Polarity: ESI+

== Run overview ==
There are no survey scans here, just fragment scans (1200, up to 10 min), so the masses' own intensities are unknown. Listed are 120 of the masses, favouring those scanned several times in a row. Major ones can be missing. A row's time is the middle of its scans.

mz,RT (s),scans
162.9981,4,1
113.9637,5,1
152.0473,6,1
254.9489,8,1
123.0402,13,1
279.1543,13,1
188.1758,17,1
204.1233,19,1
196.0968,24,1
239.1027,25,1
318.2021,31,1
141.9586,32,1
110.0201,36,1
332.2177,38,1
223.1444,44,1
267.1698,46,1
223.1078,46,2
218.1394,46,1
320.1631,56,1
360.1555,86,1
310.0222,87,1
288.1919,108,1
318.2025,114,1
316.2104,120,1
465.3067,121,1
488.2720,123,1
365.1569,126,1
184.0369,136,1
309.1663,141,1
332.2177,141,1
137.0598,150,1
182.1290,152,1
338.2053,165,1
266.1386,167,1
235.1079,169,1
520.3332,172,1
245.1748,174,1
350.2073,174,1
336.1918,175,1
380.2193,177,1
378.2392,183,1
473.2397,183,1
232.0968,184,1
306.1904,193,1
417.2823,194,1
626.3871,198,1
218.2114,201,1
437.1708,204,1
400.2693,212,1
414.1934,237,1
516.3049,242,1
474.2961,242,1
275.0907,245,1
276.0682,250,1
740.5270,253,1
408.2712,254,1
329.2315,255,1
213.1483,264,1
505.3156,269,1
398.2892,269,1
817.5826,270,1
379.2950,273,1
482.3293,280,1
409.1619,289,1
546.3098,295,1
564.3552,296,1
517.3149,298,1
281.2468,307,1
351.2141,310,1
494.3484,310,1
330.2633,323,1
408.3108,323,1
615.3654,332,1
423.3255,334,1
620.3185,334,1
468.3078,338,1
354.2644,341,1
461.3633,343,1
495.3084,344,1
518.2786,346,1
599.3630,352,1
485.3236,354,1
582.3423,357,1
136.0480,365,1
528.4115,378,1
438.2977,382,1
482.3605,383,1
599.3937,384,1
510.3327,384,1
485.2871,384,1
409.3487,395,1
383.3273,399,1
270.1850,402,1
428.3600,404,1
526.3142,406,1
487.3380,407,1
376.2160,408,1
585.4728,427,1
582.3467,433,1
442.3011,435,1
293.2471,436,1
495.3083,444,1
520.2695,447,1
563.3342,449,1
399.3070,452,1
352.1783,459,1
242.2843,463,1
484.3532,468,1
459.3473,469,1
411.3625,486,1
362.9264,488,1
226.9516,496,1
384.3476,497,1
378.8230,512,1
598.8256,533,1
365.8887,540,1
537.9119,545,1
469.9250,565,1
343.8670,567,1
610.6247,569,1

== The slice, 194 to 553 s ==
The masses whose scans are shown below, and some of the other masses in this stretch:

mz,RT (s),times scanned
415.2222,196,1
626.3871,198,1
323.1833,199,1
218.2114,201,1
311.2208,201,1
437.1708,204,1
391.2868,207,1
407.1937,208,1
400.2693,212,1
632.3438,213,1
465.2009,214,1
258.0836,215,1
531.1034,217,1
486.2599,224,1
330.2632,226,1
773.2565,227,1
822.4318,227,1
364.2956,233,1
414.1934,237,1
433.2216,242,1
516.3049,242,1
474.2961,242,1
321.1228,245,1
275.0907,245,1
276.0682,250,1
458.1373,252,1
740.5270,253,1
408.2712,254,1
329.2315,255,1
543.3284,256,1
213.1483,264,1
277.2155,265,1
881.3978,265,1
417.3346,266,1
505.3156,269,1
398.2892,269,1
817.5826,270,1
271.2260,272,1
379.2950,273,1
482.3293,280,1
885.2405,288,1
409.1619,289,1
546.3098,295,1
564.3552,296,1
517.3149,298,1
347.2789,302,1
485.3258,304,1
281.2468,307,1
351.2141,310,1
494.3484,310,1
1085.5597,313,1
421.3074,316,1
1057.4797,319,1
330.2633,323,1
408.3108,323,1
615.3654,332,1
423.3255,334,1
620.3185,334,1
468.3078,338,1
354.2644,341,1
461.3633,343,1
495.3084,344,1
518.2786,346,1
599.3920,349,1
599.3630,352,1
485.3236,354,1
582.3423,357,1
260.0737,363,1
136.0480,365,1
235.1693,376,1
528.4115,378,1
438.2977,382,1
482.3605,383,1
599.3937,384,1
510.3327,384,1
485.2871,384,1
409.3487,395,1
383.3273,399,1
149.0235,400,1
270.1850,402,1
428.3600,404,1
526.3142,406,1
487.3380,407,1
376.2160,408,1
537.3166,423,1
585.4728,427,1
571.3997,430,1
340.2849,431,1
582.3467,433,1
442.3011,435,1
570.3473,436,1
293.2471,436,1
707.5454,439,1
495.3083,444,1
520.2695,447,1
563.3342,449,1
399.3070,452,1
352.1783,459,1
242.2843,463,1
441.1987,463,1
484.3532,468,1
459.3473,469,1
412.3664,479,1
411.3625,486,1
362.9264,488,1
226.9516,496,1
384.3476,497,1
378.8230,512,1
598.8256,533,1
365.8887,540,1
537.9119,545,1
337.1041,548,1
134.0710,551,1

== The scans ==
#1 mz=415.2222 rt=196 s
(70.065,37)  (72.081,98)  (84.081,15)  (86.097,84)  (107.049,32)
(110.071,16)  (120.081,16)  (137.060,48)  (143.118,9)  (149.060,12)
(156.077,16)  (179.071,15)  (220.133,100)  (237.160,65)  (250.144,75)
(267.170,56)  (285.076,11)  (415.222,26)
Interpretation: C23H31N2O5+; most likely C23H30N2O5 as [M+H]+. No structure assigned.
Candidates for C23H30N2O5 [M+H]+, with the chance of each: COc1cc(CCC(=O)NCCCCNC(=O)CCc2ccc(O)cc2)ccc1O (in silico), p=0.21 | not listed, p=0.79
Annotated peaks: 70.065 C4H8N+ | 72.081 C4H10N+ | 84.081 C5H10N+ | 86.097 C5H12N+ | 107.049 C7H7O+ | 120.081 C8H10N+ | 137.060 C8H9O2+ | 143.118 C7H15N2O+ | 149.060 C9H9O2+ | 179.071 C10H11O3+ | 220.133 C13H18NO2+ | 237.160 C13H21N2O2+ | 250.144 C14H20NO3+ | 267.170 C14H23N2O3+ | 285.076 C16H13O5+ | 415.222 C23H31N2O5+ (precursor)

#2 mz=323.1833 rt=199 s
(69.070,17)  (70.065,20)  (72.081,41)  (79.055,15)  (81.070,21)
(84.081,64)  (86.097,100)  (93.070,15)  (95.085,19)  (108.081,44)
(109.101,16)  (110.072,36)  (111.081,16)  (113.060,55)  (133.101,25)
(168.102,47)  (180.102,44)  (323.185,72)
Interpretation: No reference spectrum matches. Formula: undetermined. By mass alone: 133.101 C10H13+, 113.060 C6H9O2+, 111.081 C7H11O+, 109.101 C8H13+, 108.081 C7H10N+, 95.085 C7H11+, 93.070 C7H9+, 86.097 C5H12N+, 84.081 C5H10N+, 81.070 C6H9+, 79.055 C6H7+, 72.081 C4H10N+, 70.065 C4H8N+, 69.070 C5H9+. Often a marker: 86.097 (leucine or isoleucine immonium), 84.081 (lysine or pipecolate immonium), 70.065 (proline immonium); isomers are possible.

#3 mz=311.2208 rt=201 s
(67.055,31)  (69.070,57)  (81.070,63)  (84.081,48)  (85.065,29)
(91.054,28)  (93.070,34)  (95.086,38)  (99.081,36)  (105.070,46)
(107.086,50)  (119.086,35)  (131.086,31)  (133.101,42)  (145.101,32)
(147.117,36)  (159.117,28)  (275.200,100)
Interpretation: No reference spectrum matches. Formula: undetermined. Neutral losses: 2 H2O to 275.200. By mass alone: 147.117 C11H15+, 133.101 C10H13+, 119.086 C9H11+, 107.086 C8H11+, 105.070 C8H9+, 99.081 C6H11O+, 95.086 C7H11+, 93.070 C7H9+, 91.054 C7H7+, 85.065 C5H9O+, 84.081 C5H10N+, 81.070 C6H9+, 69.070 C5H9+, 67.055 C5H7+. Often a marker: 91.054 (benzyl or tropylium), 84.081 (lysine or pipecolate immonium); isomers are possible.

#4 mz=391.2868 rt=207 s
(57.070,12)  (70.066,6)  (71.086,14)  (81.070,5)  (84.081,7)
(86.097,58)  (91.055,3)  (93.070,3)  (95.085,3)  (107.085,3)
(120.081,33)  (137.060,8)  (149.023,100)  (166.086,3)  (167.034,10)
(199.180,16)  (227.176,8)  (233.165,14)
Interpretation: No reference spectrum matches. Formula: undetermined. By mass alone: 120.081 C8H10N+, 86.097 C5H12N+, 84.081 C5H10N+, 81.070 C6H9+, 71.086 C5H11+, 70.066 C4H8N+, 57.070 C4H9+. Often a marker: 120.081 (phenylalanine immonium), 86.097 (leucine or isoleucine immonium); isomers are possible.

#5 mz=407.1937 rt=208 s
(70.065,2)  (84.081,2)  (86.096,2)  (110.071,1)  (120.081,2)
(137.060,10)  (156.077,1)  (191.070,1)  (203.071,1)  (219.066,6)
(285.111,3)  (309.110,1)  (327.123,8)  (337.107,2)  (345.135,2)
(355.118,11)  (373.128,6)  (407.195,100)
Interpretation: C22H28N2NaO4+; most likely C22H28N2O4 as [M+Na]+. No structure assigned. This ion alone may not settle the call.
Annotated peaks: 70.065 C4H8N+ | 84.081 C5H10N+ | 86.096 C5H12N+ | 120.081 C8H10N+ | 137.060 C8H9O2+ | 191.070 C11H11O3+ | 203.071 C12H11O3+ | 219.066 C12H11O4+ | 285.111 C15H18NaO4+ | 309.110 C17H18NaO4+ (C5H10N2 lost) | 407.195 C22H28N2NaO4+ (precursor)

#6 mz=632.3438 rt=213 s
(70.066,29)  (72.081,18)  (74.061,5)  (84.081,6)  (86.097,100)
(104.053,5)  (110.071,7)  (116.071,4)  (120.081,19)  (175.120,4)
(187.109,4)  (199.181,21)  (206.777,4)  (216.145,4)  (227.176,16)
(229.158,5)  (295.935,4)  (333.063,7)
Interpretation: Best ion formula, uncertain: C35H46N5O6+.
Annotated peaks: 70.066 C4H8N+ | 72.081 C4H10N+ | 74.061 C3H8NO+ | 84.081 C5H10N+ | 86.097 C5H12N+ | 110.071 C5H8N3+ | 120.081 C8H10N+ | 187.109 C8H15N2O3+ | 199.181 C11H23N2O+ | 227.176 C12H23N2O2+ | 229.158 C16H21O+ | 333.063 C17H9N4O4+

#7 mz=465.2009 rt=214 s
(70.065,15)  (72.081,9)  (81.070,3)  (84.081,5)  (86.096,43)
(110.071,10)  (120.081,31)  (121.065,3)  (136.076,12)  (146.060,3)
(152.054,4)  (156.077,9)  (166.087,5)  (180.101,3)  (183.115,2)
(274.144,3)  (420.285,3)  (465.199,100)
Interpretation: C24H30N2NaO6+; most likely C24H30N2O6 as [M+Na]+. No structure assigned. Class: Cinnamic acids and derivatives. This ion alone may not settle the call.
Annotated peaks: 70.065 C4H8N+ | 72.081 C4H10N+ | 81.070 C6H9+ | 84.081 C5H10N+ | 86.096 C5H12N+ | 120.081 C8H10N+ | 121.065 C8H9O+ | 136.076 C8H10NO+ | 146.060 C9H8NO+ | 166.087 C9H12NO2+ | 180.101 C10H14NO2+ | 274.144 C16H20NO3+ | 465.199 C24H30N2NaO6+ (precursor)

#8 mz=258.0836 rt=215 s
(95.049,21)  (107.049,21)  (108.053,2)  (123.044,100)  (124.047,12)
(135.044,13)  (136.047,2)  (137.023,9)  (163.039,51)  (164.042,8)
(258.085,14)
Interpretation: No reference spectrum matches. Formula: undetermined. By mass alone: 123.044 C7H7O2+, 107.049 C7H7O+, 95.049 C6H7O+.

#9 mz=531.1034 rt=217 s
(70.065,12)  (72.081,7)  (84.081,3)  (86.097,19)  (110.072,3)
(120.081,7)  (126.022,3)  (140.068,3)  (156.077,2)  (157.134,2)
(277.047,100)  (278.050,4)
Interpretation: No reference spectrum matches. Formula: undetermined. By mass alone: 120.081 C8H10N+, 86.097 C5H12N+, 72.081 C4H10N+, 70.065 C4H8N+. Often a marker: 86.097 (leucine or isoleucine immonium); isomers are possible.

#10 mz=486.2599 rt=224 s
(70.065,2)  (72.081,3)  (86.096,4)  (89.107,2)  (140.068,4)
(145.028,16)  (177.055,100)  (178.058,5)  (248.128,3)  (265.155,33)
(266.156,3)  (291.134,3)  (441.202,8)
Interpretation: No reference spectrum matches. Ranked ion formulas (unconfirmed): C26H36N3O6+, score 0.25.

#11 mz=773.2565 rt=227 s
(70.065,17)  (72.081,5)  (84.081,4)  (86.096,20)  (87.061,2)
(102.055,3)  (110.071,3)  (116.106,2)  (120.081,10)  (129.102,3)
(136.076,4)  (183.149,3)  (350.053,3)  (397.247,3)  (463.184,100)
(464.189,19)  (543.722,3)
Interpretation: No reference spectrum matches. Formula: undetermined. By mass alone: 120.081 C8H10N+, 86.096 C5H12N+, 72.081 C4H10N+, 70.065 C4H8N+. Often a marker: 86.096 (leucine or isoleucine immonium), 70.065 (proline immonium); isomers are possible.

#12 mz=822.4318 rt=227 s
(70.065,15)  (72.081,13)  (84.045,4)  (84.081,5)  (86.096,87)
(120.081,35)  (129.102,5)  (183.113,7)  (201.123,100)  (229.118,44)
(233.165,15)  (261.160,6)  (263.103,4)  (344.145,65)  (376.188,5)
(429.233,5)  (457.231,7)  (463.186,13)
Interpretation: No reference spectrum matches. Formula: undetermined. By mass alone: 120.081 C8H10N+, 86.096 C5H12N+, 72.081 C4H10N+, 70.065 C4H8N+. Often a marker: 120.081 (phenylalanine immonium), 86.096 (leucine or isoleucine immonium); isomers are possible.

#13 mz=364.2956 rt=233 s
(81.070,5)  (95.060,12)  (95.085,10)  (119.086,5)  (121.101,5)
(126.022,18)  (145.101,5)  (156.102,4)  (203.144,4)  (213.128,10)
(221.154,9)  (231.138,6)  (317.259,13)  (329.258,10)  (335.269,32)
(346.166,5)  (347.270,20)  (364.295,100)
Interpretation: Best ion formula, uncertain: C21H38N3O2+. This spectrum alone may not be enough to confirm it.
Annotated peaks: 81.070 C6H9+ | 95.060 C5H7N2+ | 95.085 C7H11+ | 119.086 C9H11+ | 121.101 C9H13+ | 145.101 C11H13+ | 156.102 C8H14NO2+ | 203.144 C14H19O+ | 221.154 C14H21O2+ | 317.259 C20H33N2O+ (CH5NO lost) | 329.258 C21H33N2O+ (H2O + NH3 lost) | 335.269 C20H35N2O2+ (CH3N lost) | 347.270 C21H35N2O2+ (NH3 lost) | 364.295 C21H38N3O2+ (precursor)

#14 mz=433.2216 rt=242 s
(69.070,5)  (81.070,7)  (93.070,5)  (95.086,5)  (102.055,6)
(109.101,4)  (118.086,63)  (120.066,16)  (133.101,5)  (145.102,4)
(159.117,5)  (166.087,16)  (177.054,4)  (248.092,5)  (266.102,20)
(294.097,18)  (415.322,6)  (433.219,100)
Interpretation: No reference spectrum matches. Formula: undetermined. By mass alone: 159.117 C12H15+, 133.101 C10H13+, 120.066 C4H10NO3+, 118.086 C5H12NO2+, 109.101 C8H13+, 102.055 C4H8NO2+, 95.086 C7H11+, 93.070 C7H9+, 81.070 C6H9+, 69.070 C5H9+.

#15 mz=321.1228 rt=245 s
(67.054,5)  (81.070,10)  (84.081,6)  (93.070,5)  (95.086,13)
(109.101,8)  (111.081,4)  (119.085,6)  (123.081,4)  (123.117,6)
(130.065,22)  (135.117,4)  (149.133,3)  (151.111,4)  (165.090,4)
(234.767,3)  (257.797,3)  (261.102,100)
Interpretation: C19H17N2O3+; most likely C19H16N2O3 as [M+H]+. No structure assigned.
Candidates for C19H16N2O3 [M+H]+, with the chance of each: CC(=O)CC1(O)c2cc(C)ccc2-n2c1nc1ccccc1c2=O, p=0.34 | CC(=O)OC1(Cc2c[nH]c3ccccc23)Nc2ccccc2C1=O (in silico), p=0.03 | not listed, p=0.63
Annotated peaks: 67.054 C5H7+ | 81.070 C6H9+ | 84.081 C5H10N+ | 93.070 C7H9+ | 95.086 C7H11+ | 119.085 C9H11+ | 130.065 C9H8N+ | 261.102 C17H13N2O+ (C2H4O2 lost)

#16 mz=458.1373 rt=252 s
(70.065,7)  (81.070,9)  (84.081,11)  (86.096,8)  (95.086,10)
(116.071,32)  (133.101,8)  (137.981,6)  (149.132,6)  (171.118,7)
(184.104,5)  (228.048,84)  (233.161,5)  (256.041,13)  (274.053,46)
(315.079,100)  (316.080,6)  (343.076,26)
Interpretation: Best ion formula, uncertain: C22H24N3O6S+. Class: Carboxylic acids and derivatives.
Candidates for C22H23N3O6S [M+H]+, with the chance of each: O=C(NC(CO)C(=O)N1CCCC1C(=O)O)C1CSC(c2ccc3ccccc3c2O)=N1 (in silico), p=0.16 | not listed, p=0.84
Annotated peaks: 70.065 C4H8N+ | 81.070 C6H9+ | 84.081 C5H10N+ | 86.096 C5H12N+ | 95.086 C7H11+ | 116.071 C5H10NO2+ | 133.101 C10H13+ | 149.132 C11H17+ | 171.118 C13H15+ | 228.048 C13H10NOS+ | 256.041 C11H12O5S+• | 274.053 C14H12NO3S+ | 315.079 C16H15N2O3S+ | 343.076 C17H15N2O4S+

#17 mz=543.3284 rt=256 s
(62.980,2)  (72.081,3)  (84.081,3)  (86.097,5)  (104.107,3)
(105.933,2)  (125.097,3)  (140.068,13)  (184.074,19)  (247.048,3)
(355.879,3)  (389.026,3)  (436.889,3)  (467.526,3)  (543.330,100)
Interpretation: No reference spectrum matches. Formula: undetermined. By mass alone: 125.097 C8H13O+, 104.107 C5H14NO+, 86.097 C5H12N+, 84.081 C5H10N+, 72.081 C4H10N+.

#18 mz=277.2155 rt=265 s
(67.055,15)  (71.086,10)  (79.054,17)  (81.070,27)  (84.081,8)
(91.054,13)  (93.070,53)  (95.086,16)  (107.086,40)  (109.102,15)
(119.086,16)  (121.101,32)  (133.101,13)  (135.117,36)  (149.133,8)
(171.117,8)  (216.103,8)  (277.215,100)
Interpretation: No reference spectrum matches. Formula: undetermined. By mass alone: 149.133 C11H17+, 135.117 C10H15+, 133.101 C10H13+, 121.101 C9H13+, 119.086 C9H11+, 109.102 C8H13+, 107.086 C8H11+, 95.086 C7H11+, 93.070 C7H9+, 91.054 C7H7+, 84.081 C5H10N+, 81.070 C6H9+, 79.054 C6H7+, 71.086 C5H11+, 67.055 C5H7+. Often a marker: 91.054 (benzyl or tropylium), 84.081 (lysine or pipecolate immonium); isomers are possible.

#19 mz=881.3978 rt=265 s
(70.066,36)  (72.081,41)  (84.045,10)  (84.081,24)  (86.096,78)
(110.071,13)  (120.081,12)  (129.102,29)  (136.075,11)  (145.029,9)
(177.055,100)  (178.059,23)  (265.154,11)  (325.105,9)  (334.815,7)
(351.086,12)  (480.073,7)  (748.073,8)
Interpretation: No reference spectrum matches. Formula: undetermined. By mass alone: 129.102 C6H13N2O+, 120.081 C8H10N+, 110.071 C5H8N3+, 86.096 C5H12N+, 84.081 C5H10N+, 84.045 C4H6NO+, 72.081 C4H10N+, 70.066 C4H8N+. Often a marker: 86.096 (leucine or isoleucine immonium), 84.081 (lysine or pipecolate immonium), 70.066 (proline immonium); isomers are possible.

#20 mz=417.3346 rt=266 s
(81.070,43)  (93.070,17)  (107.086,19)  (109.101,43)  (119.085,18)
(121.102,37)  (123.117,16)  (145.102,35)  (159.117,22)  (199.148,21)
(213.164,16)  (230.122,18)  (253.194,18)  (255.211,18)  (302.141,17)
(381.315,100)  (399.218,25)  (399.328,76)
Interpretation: The ion is C27H45O3+. Class: Steroids and steroid derivatives.
Candidates, with the chance of each: Secalciferol, C=C1CCC(O)CC1=CC=C1CCCC2(C)C1CCC2C(C)CCC(O)C(C)(C)O as [M+H]+, p=0.27 | 3alpha,7alpha,12alpha-trihydroxy-5beta-cholestan-26-al, CC(C=O)CCCC(C)C1CCC2C3C(O)CC4CC(O)CCC4(C)C3CC(O)C12C as [M+H-H2O]+, p=0.08 | Calcitriol, C=C1C(=CC=C2CCCC3(C)C2CCC3C(C)CCCC(C)(C)O)CC(O)CC1O as [M+H]+, p=0.06 | 20S,24S-dihydroxycholecalciferol, C=C1CCC(O)CC1=CC=C1CCCC2(C)C1CCC2C(C)(O)CCC(O)C(C)C as [M+H]+, p=0.05 | 5beta-Bufol, CC(CCCC(C)(O)CO)C1CCC2C3C(O)CC4CC(O)CCC4(C)C3CC(O)C12C as [M+H-2H2O]+, p=0.04 | not listed, p=0.50
Annotated peaks: 81.070 C6H9+ | 93.070 C7H9+ | 107.086 C8H11+ | 109.101 C8H13+ | 119.085 C9H11+ | 121.102 C9H13+ | 123.117 C9H15+ | 145.102 C11H13+ | 159.117 C12H15+ | 199.148 C15H19+ | 213.164 C16H21+ | 255.211 C19H27+ | 381.315 C27H41O+ (2 H2O lost) | 399.328 C27H43O2+ (H2O lost)

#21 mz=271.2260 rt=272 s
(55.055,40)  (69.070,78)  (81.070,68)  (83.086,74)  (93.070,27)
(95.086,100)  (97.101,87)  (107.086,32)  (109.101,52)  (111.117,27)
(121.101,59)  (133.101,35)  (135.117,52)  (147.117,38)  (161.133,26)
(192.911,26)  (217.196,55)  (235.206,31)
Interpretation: The ion is C16H31O3+. Class: Fatty Acyls.
Annotated peaks: 55.055 C4H7+ | 69.070 C5H9+ | 81.070 C6H9+ | 83.086 C6H11+ | 93.070 C7H9+ | 95.086 C7H11+ | 97.101 C7H13+ | 107.086 C8H11+ | 109.101 C8H13+ | 111.117 C8H15+ | 121.101 C9H13+ | 133.101 C10H13+ | 135.117 C10H15+ | 147.117 C11H15+ | 217.196 C16H25+ (3 H2O lost) | 235.206 C16H27O+ (2 H2O lost)

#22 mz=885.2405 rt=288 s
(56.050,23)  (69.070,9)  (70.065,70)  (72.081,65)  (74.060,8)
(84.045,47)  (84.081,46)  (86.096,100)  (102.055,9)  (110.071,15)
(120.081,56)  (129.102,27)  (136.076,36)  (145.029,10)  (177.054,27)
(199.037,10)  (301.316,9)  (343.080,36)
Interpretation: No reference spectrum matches. Formula: undetermined. By mass alone: 136.076 C8H10NO+, 129.102 C6H13N2O+, 120.081 C8H10N+, 110.071 C5H8N3+, 102.055 C4H8NO2+, 86.096 C5H12N+, 84.081 C5H10N+, 84.045 C4H6NO+, 74.060 C3H8NO+, 72.081 C4H10N+, 70.065 C4H8N+, 69.070 C5H9+, 56.050 C3H6N+. Often a marker: 136.076 (tyrosine immonium), 120.081 (phenylalanine immonium), 110.071 (histidine immonium); isomers are possible.

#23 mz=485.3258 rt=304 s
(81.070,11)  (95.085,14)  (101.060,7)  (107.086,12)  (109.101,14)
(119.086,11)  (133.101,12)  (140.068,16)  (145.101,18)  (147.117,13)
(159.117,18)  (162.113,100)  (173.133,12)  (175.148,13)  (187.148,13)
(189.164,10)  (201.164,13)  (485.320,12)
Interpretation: C30H45O5+; most likely C30H44O5 as [M+H]+. No structure assigned.
Annotated peaks: 81.070 C6H9+ | 95.085 C7H11+ | 101.060 C5H9O2+ | 107.086 C8H11+ | 109.101 C8H13+ | 119.086 C9H11+ | 133.101 C10H13+ | 145.101 C11H13+ | 147.117 C11H15+ | 159.117 C12H15+ | 173.133 C13H17+ | 175.148 C13H19+ | 187.148 C14H19+ | 189.164 C14H21+ | 201.164 C15H21+

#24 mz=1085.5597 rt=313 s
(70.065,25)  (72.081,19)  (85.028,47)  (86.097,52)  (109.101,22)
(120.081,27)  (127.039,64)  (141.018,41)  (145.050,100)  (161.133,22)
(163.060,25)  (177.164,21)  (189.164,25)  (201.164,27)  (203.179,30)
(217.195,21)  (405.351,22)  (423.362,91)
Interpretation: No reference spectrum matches. Formula: undetermined. By mass alone: 161.133 C12H17+, 127.039 C6H7O3+, 120.081 C8H10N+, 109.101 C8H13+, 86.097 C5H12N+, 85.028 C4H5O2+, 72.081 C4H10N+, 70.065 C4H8N+. Often a marker: 120.081 (phenylalanine immonium), 86.097 (leucine or isoleucine immonium), 70.065 (proline immonium); isomers are possible.

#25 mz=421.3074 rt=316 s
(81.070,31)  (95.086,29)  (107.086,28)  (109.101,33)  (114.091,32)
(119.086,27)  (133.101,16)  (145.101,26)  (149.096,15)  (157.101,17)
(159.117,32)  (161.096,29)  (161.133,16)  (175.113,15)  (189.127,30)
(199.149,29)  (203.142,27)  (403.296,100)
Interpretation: C24H41N2O4+; most likely C24H40N2O4 as [M+H]+. No structure assigned. A better scan would help confirm this.
Annotated peaks: 81.070 C6H9+ | 95.086 C7H11+ | 107.086 C8H11+ | 109.101 C8H13+ | 114.091 C6H12NO+ | 119.086 C9H11+ | 133.101 C10H13+ | 145.101 C11H13+ | 149.096 C10H13O+ | 157.101 C12H13+ | 159.117 C12H15+ | 161.096 C11H13O+ | 161.133 C12H17+ | 175.113 C12H15O+ | 189.127 C13H17O+ | 199.149 C15H19+ | 203.142 C14H19O+ | 403.296 C24H39N2O3+ (H2O lost)

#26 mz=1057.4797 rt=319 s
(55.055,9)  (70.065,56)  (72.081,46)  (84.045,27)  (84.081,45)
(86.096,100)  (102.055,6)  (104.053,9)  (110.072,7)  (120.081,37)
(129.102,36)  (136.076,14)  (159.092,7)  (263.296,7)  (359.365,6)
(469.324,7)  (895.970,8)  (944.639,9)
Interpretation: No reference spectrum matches. Formula: undetermined. By mass alone: 159.092 C10H11N2+, 129.102 C6H13N2O+, 120.081 C8H10N+, 102.055 C4H8NO2+, 86.096 C5H12N+, 84.081 C5H10N+, 84.045 C4H6NO+, 72.081 C4H10N+, 70.065 C4H8N+, 55.055 C4H7+. Often a marker: 120.081 (phenylalanine immonium), 86.096 (leucine or isoleucine immonium), 84.081 (lysine or pipecolate immonium); isomers are possible.

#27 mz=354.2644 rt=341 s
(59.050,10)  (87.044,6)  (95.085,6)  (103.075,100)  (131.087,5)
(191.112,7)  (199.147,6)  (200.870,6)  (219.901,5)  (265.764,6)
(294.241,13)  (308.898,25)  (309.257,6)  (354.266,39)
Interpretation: Best ion formula, uncertain: C20H36NO4+. A better scan would help confirm this.
Annotated peaks: 59.050 C3H7O+ | 87.044 C4H7O2+ | 95.085 C7H11+ | 103.075 C5H11O2+ | 354.266 C20H36NO4+ (precursor)

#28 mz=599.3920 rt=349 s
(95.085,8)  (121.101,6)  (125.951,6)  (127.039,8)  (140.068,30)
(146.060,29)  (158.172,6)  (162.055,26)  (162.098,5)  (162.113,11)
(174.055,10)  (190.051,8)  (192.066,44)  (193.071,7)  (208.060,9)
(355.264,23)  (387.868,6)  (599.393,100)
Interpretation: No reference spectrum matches. Formula: undetermined. By mass alone: 162.113 C7H16NO3+, 127.039 C6H7O3+, 121.101 C9H13+, 95.085 C7H11+.

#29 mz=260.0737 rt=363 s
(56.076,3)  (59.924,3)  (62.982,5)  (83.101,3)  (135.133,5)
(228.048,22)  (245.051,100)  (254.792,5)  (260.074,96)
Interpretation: Best ion formula, uncertain: C14H14NO2S+.
Annotated peaks: 228.048 C13H10NOS+ (CH4O lost) | 245.051 C13H11NO2S+• | 260.074 C14H14NO2S+ (precursor)

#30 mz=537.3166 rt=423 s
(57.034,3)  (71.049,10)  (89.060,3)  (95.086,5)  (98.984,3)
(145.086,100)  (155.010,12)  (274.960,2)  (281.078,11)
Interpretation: Best ion formula, uncertain: C26H50O9P+.
Annotated peaks: 71.049 C4H7O+ | 95.086 C7H11+ | 145.086 C7H13O3+ | 155.010 C3H8O5P+ | 281.078 C10H18O7P+

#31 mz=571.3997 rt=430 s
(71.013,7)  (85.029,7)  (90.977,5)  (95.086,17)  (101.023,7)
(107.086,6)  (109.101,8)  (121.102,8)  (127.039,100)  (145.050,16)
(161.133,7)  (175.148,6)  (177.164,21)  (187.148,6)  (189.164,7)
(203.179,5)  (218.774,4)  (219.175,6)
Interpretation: Best ion formula, uncertain: C35H55O6+.
Annotated peaks: 71.013 C3H3O2+ | 85.029 C4H5O2+ | 95.086 C7H11+ | 101.023 C4H5O3+ | 107.086 C8H11+ | 109.101 C8H13+ | 121.102 C9H13+ | 127.039 C6H7O3+ | 145.050 C6H9O4+ | 161.133 C12H17+ | 175.148 C13H19+ | 177.164 C13H21+ | 187.148 C14H19+ | 189.164 C14H21+ | 203.179 C15H23+ | 219.175 C15H23O+

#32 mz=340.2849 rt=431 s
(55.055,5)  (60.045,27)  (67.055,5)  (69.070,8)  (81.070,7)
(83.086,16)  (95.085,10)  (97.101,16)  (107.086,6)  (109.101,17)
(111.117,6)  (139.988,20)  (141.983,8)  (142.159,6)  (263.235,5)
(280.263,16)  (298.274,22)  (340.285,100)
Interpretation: Best ion formula, uncertain: C20H38NO3+.
Annotated peaks: 55.055 C4H7+ | 60.045 C2H6NO+ | 67.055 C5H7+ | 69.070 C5H9+ | 81.070 C6H9+ | 83.086 C6H11+ | 95.085 C7H11+ | 97.101 C7H13+ | 107.086 C8H11+ | 109.101 C8H13+ | 111.117 C8H15+ | 142.159 C9H20N+ | 280.263 C18H34NO+ (C2H4O2 lost) | 298.274 C18H36NO2+ (C2H2O lost) | 340.285 C20H38NO3+ (precursor)

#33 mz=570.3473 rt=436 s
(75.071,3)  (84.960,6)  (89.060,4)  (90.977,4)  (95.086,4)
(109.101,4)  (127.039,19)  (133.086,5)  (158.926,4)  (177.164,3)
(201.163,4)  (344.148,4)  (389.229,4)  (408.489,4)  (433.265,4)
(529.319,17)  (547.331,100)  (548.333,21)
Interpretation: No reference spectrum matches. Formula: undetermined. By mass alone: 133.086 C6H13O3+, 127.039 C6H7O3+.

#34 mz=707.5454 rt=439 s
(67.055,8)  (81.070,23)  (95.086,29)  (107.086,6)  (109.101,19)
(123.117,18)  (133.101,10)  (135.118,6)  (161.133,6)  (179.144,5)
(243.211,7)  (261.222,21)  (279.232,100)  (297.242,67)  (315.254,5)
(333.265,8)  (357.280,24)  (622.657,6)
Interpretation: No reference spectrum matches. Ranked ion formulas (unconfirmed): C42H75O8+, score 0.86. If right, neutral C42H74O8, [M+H]+. Assuming C42H75O8+: fragments: 357.280 C24H37O2+, 333.265 C18H37O5+, 315.254 C18H35O4+, 297.242 C18H33O3+, 279.232 C18H31O2+, 261.222 C18H29O+, 243.211 C18H27+, 179.144 C12H19O+, 161.133 C12H17+, 133.101 C10H13+, 123.117 C9H15+, 109.101 C8H13+, 107.086 C8H11+, 95.086 C7H11+, 81.070 C6H9+, 67.055 C5H7+.

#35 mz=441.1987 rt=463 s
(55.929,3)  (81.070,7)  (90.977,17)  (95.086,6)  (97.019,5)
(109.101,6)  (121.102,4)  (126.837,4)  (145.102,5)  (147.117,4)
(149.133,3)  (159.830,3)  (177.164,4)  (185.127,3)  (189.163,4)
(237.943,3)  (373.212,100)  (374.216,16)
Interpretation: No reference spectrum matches. Formula: undetermined. By mass alone: 145.102 C11H13+, 109.101 C8H13+, 95.086 C7H11+, 81.070 C6H9+.

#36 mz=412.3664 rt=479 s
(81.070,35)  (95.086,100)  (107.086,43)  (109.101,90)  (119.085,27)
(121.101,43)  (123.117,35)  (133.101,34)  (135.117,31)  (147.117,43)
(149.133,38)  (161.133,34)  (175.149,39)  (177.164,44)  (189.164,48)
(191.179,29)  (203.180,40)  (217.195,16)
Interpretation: The ion is C29H47O+. The selected precursor is its M+1 isotope peak.

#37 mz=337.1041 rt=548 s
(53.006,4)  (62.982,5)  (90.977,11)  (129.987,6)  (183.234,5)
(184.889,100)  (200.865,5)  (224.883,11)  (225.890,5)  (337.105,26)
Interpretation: The ion is C18H18NaO5+. This ion alone may not settle the call. Some main peaks are unassigned, so the spectrum may be mixed.

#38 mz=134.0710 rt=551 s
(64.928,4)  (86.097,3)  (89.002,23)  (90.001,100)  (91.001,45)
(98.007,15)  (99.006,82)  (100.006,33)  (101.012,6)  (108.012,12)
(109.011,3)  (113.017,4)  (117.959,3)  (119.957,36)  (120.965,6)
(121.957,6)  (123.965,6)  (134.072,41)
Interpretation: Best ion formula, uncertain: C7H8N3+. A better scan would help confirm this. Some main peaks are unassigned, so the spectrum may be mixed.

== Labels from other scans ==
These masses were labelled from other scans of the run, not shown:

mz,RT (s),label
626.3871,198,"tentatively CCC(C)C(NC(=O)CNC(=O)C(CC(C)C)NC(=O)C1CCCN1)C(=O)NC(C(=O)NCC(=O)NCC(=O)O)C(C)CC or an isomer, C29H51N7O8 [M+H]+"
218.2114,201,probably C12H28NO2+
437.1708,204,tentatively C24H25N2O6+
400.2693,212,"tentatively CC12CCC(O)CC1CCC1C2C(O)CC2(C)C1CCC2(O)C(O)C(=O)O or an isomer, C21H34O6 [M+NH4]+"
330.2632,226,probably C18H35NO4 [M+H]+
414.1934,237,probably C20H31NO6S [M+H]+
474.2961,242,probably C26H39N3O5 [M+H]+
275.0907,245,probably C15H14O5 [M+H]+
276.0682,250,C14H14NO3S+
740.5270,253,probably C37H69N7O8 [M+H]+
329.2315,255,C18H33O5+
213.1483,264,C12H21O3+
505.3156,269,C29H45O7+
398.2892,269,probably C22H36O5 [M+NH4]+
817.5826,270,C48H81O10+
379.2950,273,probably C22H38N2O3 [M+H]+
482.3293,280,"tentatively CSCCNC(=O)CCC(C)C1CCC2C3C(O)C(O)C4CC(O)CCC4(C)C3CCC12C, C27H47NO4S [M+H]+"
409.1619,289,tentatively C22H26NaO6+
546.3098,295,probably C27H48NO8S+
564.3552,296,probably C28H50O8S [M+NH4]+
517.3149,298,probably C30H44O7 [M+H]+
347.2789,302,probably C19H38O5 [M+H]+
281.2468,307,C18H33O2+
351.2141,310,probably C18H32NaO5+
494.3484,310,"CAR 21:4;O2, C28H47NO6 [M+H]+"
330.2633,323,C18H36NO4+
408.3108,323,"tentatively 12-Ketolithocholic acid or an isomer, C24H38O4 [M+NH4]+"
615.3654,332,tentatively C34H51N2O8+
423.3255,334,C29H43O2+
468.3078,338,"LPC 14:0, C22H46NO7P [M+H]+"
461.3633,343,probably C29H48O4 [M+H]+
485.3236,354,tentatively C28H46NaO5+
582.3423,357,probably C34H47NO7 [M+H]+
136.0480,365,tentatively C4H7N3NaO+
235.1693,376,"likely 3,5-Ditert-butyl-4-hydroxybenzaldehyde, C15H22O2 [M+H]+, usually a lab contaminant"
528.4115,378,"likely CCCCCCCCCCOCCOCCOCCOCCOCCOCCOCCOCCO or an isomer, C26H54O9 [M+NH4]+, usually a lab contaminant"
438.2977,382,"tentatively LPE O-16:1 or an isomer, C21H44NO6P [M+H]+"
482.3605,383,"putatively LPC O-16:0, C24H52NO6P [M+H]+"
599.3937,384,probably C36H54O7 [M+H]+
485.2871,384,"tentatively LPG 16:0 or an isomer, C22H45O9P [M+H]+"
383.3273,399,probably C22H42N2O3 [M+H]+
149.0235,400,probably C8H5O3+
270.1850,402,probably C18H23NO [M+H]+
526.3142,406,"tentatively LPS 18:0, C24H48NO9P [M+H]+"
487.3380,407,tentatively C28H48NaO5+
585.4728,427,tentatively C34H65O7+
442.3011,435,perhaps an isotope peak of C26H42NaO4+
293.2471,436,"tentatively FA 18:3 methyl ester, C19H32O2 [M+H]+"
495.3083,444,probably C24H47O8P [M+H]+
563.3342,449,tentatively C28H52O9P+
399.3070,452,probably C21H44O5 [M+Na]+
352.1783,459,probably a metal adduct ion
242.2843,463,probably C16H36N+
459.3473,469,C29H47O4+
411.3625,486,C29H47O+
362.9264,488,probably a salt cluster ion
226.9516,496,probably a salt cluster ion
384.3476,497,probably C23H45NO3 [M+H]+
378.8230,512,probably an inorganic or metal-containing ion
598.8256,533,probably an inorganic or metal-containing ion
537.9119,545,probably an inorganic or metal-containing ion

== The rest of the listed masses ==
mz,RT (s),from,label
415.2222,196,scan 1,probably C23H30N2O5 [M+H]+
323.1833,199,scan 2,unknown
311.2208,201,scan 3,unknown
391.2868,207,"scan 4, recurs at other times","unknown (perhaps background, or a peak's tail)"
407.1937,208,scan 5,probably C22H28N2O4 [M+Na]+
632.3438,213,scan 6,tentatively C35H46N5O6+
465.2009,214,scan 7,probably C24H30N2O6 [M+Na]+
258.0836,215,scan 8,unknown
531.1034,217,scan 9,unknown
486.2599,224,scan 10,unknown
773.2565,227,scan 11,unknown
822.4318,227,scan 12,unknown
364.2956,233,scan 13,tentatively C21H38N3O2+
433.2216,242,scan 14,unknown
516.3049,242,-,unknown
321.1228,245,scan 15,probably C19H16N2O3 [M+H]+
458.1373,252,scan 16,tentatively C22H24N3O6S+
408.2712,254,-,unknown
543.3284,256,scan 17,unknown
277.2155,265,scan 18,unknown
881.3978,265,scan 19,unknown
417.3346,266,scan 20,C27H45O3+
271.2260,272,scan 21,C16H31O3+
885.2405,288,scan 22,unknown
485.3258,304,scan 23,probably C30H44O5 [M+H]+
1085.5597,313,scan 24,unknown
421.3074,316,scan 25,probably C24H40N2O4 [M+H]+
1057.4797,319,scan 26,unknown
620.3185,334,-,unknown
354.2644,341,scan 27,tentatively C20H36NO4+
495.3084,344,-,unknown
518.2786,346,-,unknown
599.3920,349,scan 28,unknown
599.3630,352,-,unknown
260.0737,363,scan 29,tentatively C14H14NO2S+
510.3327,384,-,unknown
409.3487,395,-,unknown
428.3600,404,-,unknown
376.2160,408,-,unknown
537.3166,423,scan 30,tentatively C26H50O9P+
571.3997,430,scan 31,tentatively C35H55O6+
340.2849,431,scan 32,tentatively C20H38NO3+
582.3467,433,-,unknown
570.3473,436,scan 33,unknown
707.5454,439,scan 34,unknown
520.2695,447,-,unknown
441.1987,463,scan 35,unknown
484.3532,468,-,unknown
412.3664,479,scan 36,perhaps an isotope peak of C29H47O+
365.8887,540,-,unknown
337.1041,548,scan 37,probably C18H18NaO5+ (the spectrum may be mixed)
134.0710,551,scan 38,tentatively C7H8N3+ (the spectrum may be mixed)